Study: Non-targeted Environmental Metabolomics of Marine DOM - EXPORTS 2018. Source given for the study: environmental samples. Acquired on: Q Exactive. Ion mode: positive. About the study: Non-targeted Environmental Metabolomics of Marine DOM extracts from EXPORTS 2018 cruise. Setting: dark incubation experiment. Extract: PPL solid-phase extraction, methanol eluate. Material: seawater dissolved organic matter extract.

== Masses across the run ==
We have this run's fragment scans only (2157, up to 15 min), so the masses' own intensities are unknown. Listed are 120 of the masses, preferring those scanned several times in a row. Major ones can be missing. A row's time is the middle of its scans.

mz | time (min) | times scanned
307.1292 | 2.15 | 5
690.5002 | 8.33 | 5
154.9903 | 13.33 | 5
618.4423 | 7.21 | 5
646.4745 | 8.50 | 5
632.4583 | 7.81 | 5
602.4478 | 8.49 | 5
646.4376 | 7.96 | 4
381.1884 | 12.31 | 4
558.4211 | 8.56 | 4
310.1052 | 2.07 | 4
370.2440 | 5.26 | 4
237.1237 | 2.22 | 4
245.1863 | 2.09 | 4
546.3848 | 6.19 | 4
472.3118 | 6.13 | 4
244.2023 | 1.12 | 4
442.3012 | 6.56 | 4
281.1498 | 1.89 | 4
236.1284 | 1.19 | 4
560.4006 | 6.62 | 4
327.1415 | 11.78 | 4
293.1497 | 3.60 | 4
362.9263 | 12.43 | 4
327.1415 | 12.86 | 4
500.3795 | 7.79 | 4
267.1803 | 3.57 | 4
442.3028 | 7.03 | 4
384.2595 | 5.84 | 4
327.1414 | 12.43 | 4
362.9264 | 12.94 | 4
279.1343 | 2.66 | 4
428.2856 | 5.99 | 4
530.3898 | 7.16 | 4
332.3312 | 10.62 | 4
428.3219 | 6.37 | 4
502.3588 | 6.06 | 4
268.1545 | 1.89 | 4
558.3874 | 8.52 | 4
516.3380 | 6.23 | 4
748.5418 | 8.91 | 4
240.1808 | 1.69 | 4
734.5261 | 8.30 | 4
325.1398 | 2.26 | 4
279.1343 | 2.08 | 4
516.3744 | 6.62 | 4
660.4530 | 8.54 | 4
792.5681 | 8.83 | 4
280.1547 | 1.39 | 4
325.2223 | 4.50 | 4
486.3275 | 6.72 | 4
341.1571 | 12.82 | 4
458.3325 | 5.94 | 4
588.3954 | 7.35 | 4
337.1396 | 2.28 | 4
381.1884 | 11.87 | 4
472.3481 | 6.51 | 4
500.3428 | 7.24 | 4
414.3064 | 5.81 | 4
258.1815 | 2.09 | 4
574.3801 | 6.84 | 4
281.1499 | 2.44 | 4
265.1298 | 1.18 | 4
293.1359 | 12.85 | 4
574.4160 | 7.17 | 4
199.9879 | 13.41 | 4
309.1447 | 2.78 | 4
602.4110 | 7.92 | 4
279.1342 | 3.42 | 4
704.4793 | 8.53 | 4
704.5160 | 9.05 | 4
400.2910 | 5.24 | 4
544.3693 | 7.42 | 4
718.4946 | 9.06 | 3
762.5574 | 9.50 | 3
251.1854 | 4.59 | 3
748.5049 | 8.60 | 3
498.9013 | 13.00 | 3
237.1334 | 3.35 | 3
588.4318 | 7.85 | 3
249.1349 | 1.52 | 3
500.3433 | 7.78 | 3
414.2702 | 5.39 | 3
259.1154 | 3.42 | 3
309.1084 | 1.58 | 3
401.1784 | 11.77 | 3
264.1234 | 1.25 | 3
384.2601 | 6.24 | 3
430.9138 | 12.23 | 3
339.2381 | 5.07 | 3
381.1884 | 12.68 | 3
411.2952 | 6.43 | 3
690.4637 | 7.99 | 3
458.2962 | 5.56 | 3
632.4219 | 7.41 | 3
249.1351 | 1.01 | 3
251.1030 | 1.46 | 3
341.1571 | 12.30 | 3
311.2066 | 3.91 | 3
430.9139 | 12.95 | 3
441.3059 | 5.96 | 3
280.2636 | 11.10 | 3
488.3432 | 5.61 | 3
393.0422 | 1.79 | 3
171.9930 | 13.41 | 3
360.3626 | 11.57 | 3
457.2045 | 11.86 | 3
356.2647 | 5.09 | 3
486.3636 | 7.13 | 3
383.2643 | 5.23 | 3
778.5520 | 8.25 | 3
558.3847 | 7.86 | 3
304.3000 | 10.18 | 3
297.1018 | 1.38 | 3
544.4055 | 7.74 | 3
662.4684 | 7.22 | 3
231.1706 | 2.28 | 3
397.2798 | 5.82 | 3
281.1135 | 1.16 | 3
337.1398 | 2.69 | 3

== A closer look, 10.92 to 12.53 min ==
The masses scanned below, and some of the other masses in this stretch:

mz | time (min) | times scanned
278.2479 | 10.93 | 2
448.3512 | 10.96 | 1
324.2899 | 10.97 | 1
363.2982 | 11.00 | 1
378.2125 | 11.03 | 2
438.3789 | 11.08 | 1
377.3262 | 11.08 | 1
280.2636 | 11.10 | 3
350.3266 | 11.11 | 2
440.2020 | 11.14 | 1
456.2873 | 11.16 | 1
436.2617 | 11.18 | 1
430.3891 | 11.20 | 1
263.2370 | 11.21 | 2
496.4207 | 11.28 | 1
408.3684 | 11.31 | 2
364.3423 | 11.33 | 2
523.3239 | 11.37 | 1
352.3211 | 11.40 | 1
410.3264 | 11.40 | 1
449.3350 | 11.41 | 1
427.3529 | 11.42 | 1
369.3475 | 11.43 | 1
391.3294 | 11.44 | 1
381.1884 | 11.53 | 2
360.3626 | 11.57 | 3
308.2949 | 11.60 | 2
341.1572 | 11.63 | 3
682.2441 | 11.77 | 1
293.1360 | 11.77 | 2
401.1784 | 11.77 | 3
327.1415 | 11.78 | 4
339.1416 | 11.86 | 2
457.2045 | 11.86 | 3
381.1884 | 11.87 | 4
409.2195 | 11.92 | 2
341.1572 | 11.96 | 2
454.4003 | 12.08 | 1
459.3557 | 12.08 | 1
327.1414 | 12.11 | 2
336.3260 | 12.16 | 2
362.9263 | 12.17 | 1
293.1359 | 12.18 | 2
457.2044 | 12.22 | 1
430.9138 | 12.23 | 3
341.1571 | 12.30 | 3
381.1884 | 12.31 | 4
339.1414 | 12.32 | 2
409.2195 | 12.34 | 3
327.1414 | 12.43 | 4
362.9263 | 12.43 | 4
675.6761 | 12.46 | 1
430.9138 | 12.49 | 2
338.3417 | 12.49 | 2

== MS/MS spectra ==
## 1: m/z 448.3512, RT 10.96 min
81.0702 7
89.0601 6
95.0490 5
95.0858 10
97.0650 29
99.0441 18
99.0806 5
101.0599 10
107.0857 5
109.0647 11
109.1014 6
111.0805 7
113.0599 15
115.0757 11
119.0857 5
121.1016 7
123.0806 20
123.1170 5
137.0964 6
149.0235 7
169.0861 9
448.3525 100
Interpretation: Small ions: 169.0861 C9H13O3+, 137.0964 C9H13O+, 123.1170 C9H15+, 123.0806 C8H11O+, 121.1016 C9H13+, 119.0857 C9H11+, 115.0757 C6H11O2+, 113.0599 C6H9O2+, 111.0805 C7H11O+, 109.1014 C8H13+, 109.0647 C7H9O+, 107.0857 C8H11+, 101.0599 C5H9O2+, 99.0806 C6H11O+, 99.0441 C5H7O2+, 97.0650 C6H9O+, 95.0858 C7H11+, 95.0490 C6H7O+, 89.0601 C4H9O2+, 81.0702 C6H9+.

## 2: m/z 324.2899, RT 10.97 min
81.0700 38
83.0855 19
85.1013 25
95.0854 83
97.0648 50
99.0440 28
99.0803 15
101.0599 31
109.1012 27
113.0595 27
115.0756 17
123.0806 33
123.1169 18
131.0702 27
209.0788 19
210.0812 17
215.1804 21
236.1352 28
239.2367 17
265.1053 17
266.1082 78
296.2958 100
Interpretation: Tentative composition C20H38NO2+. Confidence 0.85.
Assigned peaks:
m/z 81.0700 C6H9+
m/z 83.0855 C6H11+
m/z 85.1013 C6H13+
m/z 95.0854 C7H11+
m/z 97.0648 C6H9O+
m/z 99.0440 C5H7O2+
m/z 99.0803 C6H11O+
m/z 101.0599 C5H9O2+
m/z 109.1012 C8H13+
m/z 113.0595 C6H9O2+
m/z 115.0756 C6H11O2+
m/z 123.0806 C8H11O+
m/z 123.1169 C9H15+
m/z 239.2367 C16H31O+ loss of C4H7NO
m/z 296.2958 C19H38NO+ loss of CO

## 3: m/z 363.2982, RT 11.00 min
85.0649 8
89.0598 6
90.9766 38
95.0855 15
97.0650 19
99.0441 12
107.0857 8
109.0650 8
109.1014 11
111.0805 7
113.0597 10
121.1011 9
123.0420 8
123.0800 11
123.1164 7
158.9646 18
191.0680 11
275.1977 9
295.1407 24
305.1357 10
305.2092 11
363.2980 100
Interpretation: Small ions: 123.1164 C9H15+, 123.0800 C8H11O+, 121.1011 C9H13+, 113.0597 C6H9O2+, 111.0805 C7H11O+, 109.1014 C8H13+, 109.0650 C7H9O+, 107.0857 C8H11+, 99.0441 C5H7O2+, 97.0650 C6H9O+, 95.0855 C7H11+, 89.0598 C4H9O2+, 85.0649 C5H9O+.

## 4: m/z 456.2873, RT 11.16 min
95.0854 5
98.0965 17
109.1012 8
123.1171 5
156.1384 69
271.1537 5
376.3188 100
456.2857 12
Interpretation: Small ions: 156.1384 C9H18NO+, 109.1012 C8H13+, 98.0965 C6H12N+, 95.0854 C7H11+.

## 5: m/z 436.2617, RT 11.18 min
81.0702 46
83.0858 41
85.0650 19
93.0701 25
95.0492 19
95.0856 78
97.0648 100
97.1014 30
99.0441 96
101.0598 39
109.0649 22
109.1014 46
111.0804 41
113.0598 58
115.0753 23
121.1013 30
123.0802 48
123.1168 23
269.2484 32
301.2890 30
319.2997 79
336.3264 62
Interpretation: Small ions: 123.1168 C9H15+, 123.0802 C8H11O+, 121.1013 C9H13+, 115.0753 C6H11O2+, 113.0598 C6H9O2+, 111.0804 C7H11O+, 109.1014 C8H13+, 109.0649 C7H9O+, 101.0598 C5H9O2+, 99.0441 C5H7O2+, 97.1014 C7H13+, 97.0648 C6H9O+, 95.0856 C7H11+, 95.0492 C6H7O+, 93.0701 C7H9+, 85.0650 C5H9O+, 83.0858 C6H11+, 81.0702 C6H9+.

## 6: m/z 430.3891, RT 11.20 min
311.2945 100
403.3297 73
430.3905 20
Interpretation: Tentative composition C25H52NO4+. Confidence 0.59.
Assigned peaks:
m/z 311.2945 C20H39O2+
m/z 430.3905 precursor

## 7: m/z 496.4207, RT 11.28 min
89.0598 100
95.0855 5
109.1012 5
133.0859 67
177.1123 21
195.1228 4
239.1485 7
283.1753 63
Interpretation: Ion C26H58NO7+, likely [M+NH4]+ of C26H54O7; structure open. Confidence 0.90. Class: Organooxygen compounds.
Assigned peaks:
m/z 95.0855 C7H11+
m/z 109.1012 C8H13+
m/z 195.1228 C8H19O5+
m/z 239.1485 C10H23O6+
m/z 283.1753 C12H27O7+

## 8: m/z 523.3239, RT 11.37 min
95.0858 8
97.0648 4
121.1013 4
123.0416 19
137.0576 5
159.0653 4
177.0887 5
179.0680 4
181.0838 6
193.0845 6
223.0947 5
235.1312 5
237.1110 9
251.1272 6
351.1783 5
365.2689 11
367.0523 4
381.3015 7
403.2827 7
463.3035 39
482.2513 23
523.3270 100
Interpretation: Ion C27H48NaO8+, likely [M+Na]+ of C27H48O8; structure open. Confidence 0.96.
Assigned peaks:
m/z 95.0858 C7H11+
m/z 97.0648 C6H9O+
m/z 121.1013 C9H13+
m/z 123.0416 C5H8NaO2+
m/z 137.0576 C6H10NaO2+
m/z 159.0653 C7H11O4+
m/z 177.0887 C9H14NaO2+
m/z 179.0680 C8H12NaO3+
m/z 181.0838 C8H14NaO3+
m/z 193.0845 C9H14NaO3+
m/z 223.0947 C10H16NaO4+
m/z 235.1312 C12H20NaO3+
m/z 251.1272 C14H19O4+
m/z 351.1783 C17H28NaO6+
m/z 365.2689 C22H37O4+
m/z 403.2827 C23H40NaO4+
m/z 463.3035 C25H44NaO6+ loss of C2H4O2
m/z 523.3270 precursor

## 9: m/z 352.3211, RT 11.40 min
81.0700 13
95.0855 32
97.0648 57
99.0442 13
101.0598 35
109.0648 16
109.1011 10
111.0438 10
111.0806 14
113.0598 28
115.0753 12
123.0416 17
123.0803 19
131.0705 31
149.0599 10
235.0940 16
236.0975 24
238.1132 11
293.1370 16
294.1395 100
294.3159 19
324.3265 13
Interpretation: Tentative composition C22H42NO2+. The call may need more than this one scan. Confidence 0.71.
Assigned peaks:
m/z 81.0700 C6H9+
m/z 95.0855 C7H11+
m/z 97.0648 C6H9O+
m/z 99.0442 C5H7O2+
m/z 101.0598 C5H9O2+
m/z 109.0648 C7H9O+
m/z 109.1011 C8H13+
m/z 111.0438 C6H7O2+
m/z 111.0806 C7H11O+
m/z 113.0598 C6H9O2+
m/z 115.0753 C6H11O2+
m/z 123.0803 C8H11O+
m/z 294.3159 C20H40N+ loss of C2H2O2
m/z 324.3265 C21H42NO+ loss of CO

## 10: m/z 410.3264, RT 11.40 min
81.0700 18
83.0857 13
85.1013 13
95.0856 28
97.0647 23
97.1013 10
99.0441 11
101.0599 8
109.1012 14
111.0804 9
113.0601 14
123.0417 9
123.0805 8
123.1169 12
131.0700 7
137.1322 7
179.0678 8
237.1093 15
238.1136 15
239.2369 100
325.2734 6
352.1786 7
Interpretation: Formula candidates: C24H44NO4+, score 0.84. If C24H44NO4+: peaks explained: 325.2734 C20H37O3+, 239.2369 C16H31O+, 137.1322 C10H17+, 131.0700 C6H11O3+, 123.1169 C9H15+, 123.0805 C8H11O+, 113.0601 C6H9O2+, 111.0804 C7H11O+, 109.1012 C8H13+, 101.0599 C5H9O2+, 99.0441 C5H7O2+, 97.1013 C7H13+, 97.0647 C6H9O+, 95.0856 C7H11+, 85.1013 C6H13+, 83.0857 C6H11+, 81.0700 C6H9+.

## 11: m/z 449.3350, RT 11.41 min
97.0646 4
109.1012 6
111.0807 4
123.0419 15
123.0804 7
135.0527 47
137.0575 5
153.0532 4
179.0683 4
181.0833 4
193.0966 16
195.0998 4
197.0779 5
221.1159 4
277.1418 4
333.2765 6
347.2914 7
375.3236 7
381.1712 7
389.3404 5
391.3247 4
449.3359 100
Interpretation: Small ions: 123.0804 C8H11O+, 111.0807 C7H11O+, 109.1012 C8H13+, 97.0646 C6H9O+.

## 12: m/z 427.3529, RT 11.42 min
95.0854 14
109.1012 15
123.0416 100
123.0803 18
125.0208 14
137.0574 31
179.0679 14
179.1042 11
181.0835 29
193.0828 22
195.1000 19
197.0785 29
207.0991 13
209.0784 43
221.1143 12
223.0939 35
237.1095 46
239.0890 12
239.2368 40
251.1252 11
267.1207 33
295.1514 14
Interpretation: Small ions: 123.0803 C8H11O+, 109.1012 C8H13+, 95.0854 C7H11+.

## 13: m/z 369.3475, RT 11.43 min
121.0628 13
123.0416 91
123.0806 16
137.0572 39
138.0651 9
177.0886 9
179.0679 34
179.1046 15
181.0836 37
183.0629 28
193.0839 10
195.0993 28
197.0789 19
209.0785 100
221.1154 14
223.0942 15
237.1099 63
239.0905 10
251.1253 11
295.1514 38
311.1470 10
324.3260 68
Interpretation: Neutral losses: CH3NO to 324.3260. Small ions: 123.0806 C8H11O+.

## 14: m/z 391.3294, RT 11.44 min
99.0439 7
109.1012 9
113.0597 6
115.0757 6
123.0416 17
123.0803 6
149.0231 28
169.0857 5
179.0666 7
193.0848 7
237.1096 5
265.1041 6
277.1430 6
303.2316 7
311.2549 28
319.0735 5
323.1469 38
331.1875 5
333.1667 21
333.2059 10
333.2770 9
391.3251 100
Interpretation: Small ions: 149.0231 C8H5O3+, 123.0803 C8H11O+, 115.0757 C6H11O2+, 113.0597 C6H9O2+, 109.1012 C8H13+, 99.0439 C5H7O2+.

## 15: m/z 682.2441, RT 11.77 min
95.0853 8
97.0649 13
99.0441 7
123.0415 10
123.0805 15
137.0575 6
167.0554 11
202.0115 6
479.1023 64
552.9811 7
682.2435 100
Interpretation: Formula candidates: C26H46NNaO16P+, score 0.22. Small ions: 123.0805 C8H11O+, 99.0441 C5H7O2+, 97.0649 C6H9O+, 95.0853 C7H11+.

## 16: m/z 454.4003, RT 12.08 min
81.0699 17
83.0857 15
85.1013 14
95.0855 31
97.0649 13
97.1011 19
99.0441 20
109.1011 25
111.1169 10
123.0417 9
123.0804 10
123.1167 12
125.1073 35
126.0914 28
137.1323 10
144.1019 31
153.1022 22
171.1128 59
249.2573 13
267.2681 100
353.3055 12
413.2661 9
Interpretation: Formula candidates: C26H52N3O3+, score 0.70. The first would be C26H51N3O3 as [M+H]+. If C26H52N3O3+: fragment formulas: 353.3055 C22H41O3+, 267.2681 C18H35O+, 249.2573 C18H33+, 171.1128 C8H15N2O2+, 153.1022 C8H13N2O+, 144.1019 C7H14NO2+, 137.1323 C10H17+, 126.0914 C7H12NO+, 125.1073 C7H13N2+, 123.1167 C9H15+, 123.0804 C8H11O+, 111.1169 C8H15+, 109.1011 C8H13+, 99.0441 C5H7O2+, 97.1011 C7H13+, 97.0649 C6H9O+, 95.0855 C7H11+, 85.1013 C6H13+, 83.0857 C6H11+, 81.0699 C6H9+.

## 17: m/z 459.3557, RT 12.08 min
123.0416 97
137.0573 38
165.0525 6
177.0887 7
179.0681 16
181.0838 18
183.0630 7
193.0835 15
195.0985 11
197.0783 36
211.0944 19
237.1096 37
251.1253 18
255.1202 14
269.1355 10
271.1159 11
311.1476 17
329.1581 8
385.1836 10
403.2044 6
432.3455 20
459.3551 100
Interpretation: Neutral losses: HCN to 432.3455.

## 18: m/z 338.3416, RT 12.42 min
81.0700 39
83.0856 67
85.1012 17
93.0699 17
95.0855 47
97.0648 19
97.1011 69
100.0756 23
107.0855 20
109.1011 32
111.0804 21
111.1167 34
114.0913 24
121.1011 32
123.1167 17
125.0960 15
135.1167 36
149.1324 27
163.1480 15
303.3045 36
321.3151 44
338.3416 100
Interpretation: Composition C22H44NO+; not identified further. Confidence 1.00. Class: Fatty Acyls. May be an in-source fragment.
Assigned peaks:
m/z 81.0700 C6H9+
m/z 83.0856 C6H11+
m/z 85.1012 C6H13+
m/z 93.0699 C7H9+
m/z 95.0855 C7H11+
m/z 97.0648 C6H9O+
m/z 97.1011 C7H13+
m/z 100.0756 C5H10NO+
m/z 107.0855 C8H11+
m/z 109.1011 C8H13+
m/z 111.0804 C7H11O+
m/z 111.1167 C8H15+
m/z 114.0913 C6H12NO+
m/z 121.1011 C9H13+
m/z 123.1167 C9H15+
m/z 125.0960 C8H13O+
m/z 135.1167 C10H15+
m/z 149.1324 C11H17+
m/z 163.1480 C12H19+
m/z 303.3045 C22H39+ loss of H2O + NH3
m/z 321.3151 C22H41O+ loss of NH3
m/z 338.3416 precursor

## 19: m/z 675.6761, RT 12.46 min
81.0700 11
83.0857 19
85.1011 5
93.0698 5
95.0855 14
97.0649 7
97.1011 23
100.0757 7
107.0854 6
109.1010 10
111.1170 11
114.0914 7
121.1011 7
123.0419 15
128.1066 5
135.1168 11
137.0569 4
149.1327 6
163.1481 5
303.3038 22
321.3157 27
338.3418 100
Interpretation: Composition C44H87N2O2+; not identified further. Confidence 0.99.
Assigned peaks:
m/z 81.0700 C6H9+
m/z 83.0857 C6H11+
m/z 85.1011 C6H13+
m/z 93.0698 C7H9+
m/z 95.0855 C7H11+
m/z 97.0649 C6H9O+
m/z 97.1011 C7H13+
m/z 100.0757 C5H10NO+
m/z 107.0854 C8H11+
m/z 109.1010 C8H13+
m/z 111.1170 C8H15+
m/z 114.0914 C6H12NO+
m/z 121.1011 C9H13+
m/z 128.1066 C7H14NO+
m/z 135.1168 C10H15+
m/z 149.1327 C11H17+
m/z 163.1481 C12H19+
m/z 303.3038 C22H39+
m/z 321.3157 C22H41O+
m/z 338.3418 C22H44NO+

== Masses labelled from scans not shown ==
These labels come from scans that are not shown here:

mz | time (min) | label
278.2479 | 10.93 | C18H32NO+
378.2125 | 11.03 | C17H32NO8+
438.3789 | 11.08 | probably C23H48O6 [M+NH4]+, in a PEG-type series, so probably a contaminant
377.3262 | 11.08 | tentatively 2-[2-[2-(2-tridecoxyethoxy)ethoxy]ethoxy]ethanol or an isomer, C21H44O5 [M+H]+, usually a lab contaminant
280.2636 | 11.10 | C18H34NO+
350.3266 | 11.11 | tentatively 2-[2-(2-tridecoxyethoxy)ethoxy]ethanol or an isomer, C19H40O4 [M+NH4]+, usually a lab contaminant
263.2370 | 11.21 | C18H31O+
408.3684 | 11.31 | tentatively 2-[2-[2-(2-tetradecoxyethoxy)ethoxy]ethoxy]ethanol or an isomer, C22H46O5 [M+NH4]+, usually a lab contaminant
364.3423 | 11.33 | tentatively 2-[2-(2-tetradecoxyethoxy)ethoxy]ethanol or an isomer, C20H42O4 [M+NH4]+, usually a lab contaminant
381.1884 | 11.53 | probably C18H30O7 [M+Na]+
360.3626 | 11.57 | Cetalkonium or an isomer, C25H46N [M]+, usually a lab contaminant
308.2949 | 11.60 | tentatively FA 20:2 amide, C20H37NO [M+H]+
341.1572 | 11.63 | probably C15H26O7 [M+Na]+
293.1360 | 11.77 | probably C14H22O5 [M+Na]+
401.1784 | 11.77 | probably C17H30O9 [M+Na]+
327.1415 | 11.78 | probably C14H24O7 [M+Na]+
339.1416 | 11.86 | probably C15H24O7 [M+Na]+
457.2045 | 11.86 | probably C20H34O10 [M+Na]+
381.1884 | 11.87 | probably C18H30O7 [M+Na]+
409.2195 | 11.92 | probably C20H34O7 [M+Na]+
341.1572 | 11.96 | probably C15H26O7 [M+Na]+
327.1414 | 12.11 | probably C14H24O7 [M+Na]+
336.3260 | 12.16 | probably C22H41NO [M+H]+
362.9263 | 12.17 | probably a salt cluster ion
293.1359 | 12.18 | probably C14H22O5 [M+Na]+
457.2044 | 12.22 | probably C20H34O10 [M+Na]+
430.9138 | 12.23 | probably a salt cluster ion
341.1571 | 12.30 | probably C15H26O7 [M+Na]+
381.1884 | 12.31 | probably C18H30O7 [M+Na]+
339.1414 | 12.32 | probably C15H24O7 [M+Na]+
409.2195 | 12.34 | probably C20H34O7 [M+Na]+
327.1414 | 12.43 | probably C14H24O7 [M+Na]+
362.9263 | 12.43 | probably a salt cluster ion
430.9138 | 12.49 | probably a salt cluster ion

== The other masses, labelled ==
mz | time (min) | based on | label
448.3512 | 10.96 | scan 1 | not assigned
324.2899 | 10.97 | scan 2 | tentatively C20H38NO2+
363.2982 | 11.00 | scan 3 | not assigned
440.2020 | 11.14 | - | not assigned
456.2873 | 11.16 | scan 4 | not assigned
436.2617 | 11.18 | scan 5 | not assigned
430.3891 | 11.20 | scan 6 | tentatively C25H52NO4+
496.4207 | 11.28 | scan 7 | probably C26H54O7 [M+NH4]+
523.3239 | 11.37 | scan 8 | probably C27H48O8 [M+Na]+
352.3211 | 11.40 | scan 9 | tentatively C22H42NO2+
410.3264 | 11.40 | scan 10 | not assigned
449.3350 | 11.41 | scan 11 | not assigned
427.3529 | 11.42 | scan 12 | not assigned
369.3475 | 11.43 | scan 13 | not assigned
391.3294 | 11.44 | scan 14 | not assigned
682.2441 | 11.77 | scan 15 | not assigned
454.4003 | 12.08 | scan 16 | not assigned
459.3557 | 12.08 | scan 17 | not assigned
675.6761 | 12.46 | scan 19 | C44H87N2O2+
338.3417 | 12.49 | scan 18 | C22H44NO+